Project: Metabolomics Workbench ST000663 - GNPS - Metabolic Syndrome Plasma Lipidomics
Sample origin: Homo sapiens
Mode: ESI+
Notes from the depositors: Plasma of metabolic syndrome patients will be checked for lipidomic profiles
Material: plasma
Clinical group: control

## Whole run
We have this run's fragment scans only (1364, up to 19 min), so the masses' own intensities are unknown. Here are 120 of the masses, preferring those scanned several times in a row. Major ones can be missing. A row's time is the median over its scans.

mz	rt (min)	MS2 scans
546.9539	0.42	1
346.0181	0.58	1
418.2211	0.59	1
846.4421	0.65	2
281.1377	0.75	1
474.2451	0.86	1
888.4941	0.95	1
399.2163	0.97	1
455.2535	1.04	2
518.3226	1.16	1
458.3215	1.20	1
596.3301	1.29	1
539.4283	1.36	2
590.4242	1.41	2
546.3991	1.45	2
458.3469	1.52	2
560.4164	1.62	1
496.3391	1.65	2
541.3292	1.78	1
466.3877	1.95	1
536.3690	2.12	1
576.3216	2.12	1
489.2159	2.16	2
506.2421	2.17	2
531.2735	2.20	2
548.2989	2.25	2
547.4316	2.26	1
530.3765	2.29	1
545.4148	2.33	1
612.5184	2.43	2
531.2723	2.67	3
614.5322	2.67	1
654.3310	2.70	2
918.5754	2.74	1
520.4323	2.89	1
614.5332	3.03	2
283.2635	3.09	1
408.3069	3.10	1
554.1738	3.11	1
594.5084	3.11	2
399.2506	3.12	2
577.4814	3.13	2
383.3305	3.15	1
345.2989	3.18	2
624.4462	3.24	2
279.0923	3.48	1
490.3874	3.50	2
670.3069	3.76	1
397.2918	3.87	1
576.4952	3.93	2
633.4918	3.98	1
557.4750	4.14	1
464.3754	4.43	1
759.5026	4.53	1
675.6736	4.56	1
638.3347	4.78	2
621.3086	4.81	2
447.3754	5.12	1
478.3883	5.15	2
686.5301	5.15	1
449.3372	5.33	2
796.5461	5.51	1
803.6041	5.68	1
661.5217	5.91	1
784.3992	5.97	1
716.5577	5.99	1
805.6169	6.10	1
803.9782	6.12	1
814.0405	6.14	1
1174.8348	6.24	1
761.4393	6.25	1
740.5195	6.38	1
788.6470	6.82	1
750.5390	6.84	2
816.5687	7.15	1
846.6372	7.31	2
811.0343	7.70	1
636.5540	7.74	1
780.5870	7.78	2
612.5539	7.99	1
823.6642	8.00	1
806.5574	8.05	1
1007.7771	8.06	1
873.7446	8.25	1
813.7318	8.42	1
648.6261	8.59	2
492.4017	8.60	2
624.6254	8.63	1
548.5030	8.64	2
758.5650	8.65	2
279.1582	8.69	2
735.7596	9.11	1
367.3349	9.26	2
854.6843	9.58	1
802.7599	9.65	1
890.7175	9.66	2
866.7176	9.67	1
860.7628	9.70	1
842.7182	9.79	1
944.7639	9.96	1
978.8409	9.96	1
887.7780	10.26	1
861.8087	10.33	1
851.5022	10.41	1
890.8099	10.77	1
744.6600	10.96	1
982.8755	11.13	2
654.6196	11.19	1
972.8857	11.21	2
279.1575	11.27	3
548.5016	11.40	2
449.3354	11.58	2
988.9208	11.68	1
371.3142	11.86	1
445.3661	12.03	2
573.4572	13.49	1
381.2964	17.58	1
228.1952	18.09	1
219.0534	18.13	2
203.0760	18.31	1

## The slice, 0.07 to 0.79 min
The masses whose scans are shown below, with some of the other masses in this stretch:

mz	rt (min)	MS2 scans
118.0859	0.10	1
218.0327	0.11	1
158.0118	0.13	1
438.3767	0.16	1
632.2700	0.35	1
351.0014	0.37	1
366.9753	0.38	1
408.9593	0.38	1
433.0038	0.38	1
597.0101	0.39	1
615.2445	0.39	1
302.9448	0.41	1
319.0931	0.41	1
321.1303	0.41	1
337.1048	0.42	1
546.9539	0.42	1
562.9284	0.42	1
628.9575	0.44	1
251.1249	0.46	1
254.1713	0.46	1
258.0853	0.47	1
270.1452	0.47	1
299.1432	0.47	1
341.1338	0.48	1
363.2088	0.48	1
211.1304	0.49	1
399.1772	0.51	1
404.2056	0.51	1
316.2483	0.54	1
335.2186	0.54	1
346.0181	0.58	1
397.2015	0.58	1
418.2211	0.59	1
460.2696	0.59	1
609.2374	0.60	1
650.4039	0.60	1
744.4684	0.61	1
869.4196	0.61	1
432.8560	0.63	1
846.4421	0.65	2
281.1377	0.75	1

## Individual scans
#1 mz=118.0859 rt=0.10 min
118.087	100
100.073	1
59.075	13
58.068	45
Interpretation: Ion formula C5H12NO2+; adduct and structure open.

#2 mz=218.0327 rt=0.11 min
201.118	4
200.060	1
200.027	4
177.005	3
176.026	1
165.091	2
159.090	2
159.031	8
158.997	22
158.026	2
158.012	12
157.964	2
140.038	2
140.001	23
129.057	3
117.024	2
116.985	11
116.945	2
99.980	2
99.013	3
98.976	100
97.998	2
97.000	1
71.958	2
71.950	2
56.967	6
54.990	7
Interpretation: Probably not a sample metabolite as such: calcium adduct ion, CaC6H12NO5+. (p = 0.62)

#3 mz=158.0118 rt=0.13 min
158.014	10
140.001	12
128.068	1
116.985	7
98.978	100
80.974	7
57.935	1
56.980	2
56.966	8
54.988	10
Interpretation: Likely inorganic or metal-containing ion. (p = 0.80)

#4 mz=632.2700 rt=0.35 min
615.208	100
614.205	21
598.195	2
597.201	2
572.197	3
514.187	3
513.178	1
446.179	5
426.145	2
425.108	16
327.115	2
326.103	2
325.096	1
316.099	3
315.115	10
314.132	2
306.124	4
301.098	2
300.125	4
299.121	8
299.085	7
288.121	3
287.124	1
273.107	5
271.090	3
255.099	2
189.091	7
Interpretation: Tentative composition C33H38N5O8+. Another ion of the same compound would help confirm this.

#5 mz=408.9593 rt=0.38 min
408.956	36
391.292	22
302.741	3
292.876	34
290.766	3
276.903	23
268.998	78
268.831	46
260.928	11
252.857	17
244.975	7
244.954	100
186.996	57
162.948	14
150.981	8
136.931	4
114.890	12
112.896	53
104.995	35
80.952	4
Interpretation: Probably not a sample metabolite as such: salt cluster ion, C8H12O8ClNa6+. (p = 0.92)

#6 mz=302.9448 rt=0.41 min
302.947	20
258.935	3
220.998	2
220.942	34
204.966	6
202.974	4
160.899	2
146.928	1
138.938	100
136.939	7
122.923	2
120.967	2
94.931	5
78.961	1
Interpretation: Likely inorganic or metal-containing ion. (p = 0.80)

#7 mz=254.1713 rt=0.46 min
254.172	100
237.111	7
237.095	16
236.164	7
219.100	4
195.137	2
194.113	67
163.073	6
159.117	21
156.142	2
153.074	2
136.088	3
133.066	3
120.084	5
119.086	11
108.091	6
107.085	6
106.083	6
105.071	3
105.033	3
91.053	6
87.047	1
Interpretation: No confident match or formula.

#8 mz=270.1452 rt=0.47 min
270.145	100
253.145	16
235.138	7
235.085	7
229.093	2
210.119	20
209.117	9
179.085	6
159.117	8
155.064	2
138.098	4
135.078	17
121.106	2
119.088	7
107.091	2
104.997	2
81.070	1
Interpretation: Neutral losses: C3H9NO2 to 179.085. Small ions: 159.117 C12H15+, 81.070 C6H9+.

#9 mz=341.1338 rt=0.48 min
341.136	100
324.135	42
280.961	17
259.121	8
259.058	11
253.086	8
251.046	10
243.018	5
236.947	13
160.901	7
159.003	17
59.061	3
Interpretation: Tentative composition C18H22NaO5+.

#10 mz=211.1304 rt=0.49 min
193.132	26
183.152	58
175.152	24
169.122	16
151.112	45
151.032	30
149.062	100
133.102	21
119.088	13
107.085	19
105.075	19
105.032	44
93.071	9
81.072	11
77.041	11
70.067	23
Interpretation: Neutral losses: C2H2O to 169.122.

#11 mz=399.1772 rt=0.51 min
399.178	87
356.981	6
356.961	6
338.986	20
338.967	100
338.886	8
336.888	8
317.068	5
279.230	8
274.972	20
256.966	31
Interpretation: Tentative composition C21H28NaO6+. Another ion of the same compound would help confirm this.

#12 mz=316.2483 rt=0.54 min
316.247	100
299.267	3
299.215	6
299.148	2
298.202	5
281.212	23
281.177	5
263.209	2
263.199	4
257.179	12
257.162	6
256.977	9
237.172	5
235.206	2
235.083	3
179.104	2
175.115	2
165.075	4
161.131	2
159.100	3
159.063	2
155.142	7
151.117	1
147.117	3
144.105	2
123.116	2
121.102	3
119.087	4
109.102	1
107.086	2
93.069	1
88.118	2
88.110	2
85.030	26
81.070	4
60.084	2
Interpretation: Tentative composition C17H34NO4+. (p = 0.84). Class: Fatty Acyls.
Peak formulas, by exact mass:
  316.247 C17H34NO4+ (precursor)
  281.212 C17H29O3+
  237.172 C14H23NO2+•
  235.206 C16H27O+
  155.142 C10H19O+
  147.117 C11H15+
  123.116 C9H15+
  121.102 C9H13+
  109.102 C8H13+
  107.086 C8H11+
  85.030 C4H5O2+
  81.070 C6H9+

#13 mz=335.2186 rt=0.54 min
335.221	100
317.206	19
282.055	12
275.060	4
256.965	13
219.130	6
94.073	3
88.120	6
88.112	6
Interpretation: Tentative composition C18H32NaO4+. Another ion of the same compound would help confirm this.

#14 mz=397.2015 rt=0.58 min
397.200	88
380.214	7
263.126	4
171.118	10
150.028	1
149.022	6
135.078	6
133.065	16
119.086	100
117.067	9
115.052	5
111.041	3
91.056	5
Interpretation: Ion formula C24H29O5+; adduct and structure open. (p = 0.96).
Peak formulas, by exact mass:
  397.200 C24H29O5+ (precursor)
  171.118 C13H15+
  149.022 C8H5O3+
  133.065 C9H9O+
  119.086 C9H11+
Structure candidates for C24H30O6 [M+H-H2O]+, most likely first:
  0.21 Dimethyldibenzylidene sorbitol, Cc1ccc(C2OC3COC(c4ccc(C)c(C)c4)OC3C(C(O)CO)O2)cc1C
  0.07 Cc1ccc(C)c(C2OC3COC(c4cc(C)ccc4C)OC3C(C(O)CO)O2)c1
  0.72 none of these

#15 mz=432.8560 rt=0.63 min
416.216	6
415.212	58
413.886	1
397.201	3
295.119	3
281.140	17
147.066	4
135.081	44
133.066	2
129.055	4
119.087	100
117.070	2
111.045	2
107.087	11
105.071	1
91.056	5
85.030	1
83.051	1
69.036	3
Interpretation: Small ions: 135.081 C9H11O+, 119.087 C9H11+, 107.087 C8H11+.

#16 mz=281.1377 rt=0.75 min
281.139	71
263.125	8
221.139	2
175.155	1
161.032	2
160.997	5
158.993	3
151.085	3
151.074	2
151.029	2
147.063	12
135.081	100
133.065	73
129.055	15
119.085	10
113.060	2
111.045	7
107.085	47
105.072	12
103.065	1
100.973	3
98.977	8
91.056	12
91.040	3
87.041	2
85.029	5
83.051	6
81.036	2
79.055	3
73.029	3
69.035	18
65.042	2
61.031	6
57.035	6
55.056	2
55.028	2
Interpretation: Ion formula C15H21O5+; adduct and structure open. (p = 0.99).
Peak formulas, by exact mass:
  281.139 C15H21O5+ (precursor)
  135.081 C9H11O+
  133.065 C9H9O+
  129.055 C6H9O3+
  119.085 C9H11+
  111.045 C6H7O2+
  107.085 C8H11+
  91.056 C7H7+
  85.029 C4H5O2+
  57.035 C3H5O+

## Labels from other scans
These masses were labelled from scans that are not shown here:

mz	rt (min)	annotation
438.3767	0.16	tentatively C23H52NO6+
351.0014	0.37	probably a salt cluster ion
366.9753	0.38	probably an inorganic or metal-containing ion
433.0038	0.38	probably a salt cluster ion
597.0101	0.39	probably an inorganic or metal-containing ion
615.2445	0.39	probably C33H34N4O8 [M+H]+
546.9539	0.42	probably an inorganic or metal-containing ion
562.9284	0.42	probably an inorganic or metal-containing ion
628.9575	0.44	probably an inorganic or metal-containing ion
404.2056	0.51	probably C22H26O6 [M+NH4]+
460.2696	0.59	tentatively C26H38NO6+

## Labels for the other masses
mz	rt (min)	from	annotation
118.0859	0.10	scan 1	probably C5H12NO2+
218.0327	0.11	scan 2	probably a calcium adduct ion
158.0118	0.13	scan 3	probably an inorganic or metal-containing ion
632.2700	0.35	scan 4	tentatively C33H38N5O8+
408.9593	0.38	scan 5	probably a salt cluster ion
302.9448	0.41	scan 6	probably an inorganic or metal-containing ion
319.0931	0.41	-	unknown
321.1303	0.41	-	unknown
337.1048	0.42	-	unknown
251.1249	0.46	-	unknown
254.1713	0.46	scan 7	unknown
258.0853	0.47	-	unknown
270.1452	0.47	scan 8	unknown
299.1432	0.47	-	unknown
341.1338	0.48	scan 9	tentatively C18H22NaO5+
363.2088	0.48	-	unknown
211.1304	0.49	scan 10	unknown
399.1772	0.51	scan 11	tentatively C21H28NaO6+
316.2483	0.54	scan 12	tentatively C17H34NO4+
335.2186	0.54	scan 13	tentatively C18H32NaO4+
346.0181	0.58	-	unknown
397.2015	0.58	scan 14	C24H29O5+
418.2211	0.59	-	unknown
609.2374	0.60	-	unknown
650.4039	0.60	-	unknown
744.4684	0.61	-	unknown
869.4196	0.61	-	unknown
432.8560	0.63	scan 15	unknown
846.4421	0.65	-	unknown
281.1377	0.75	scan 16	C15H21O5+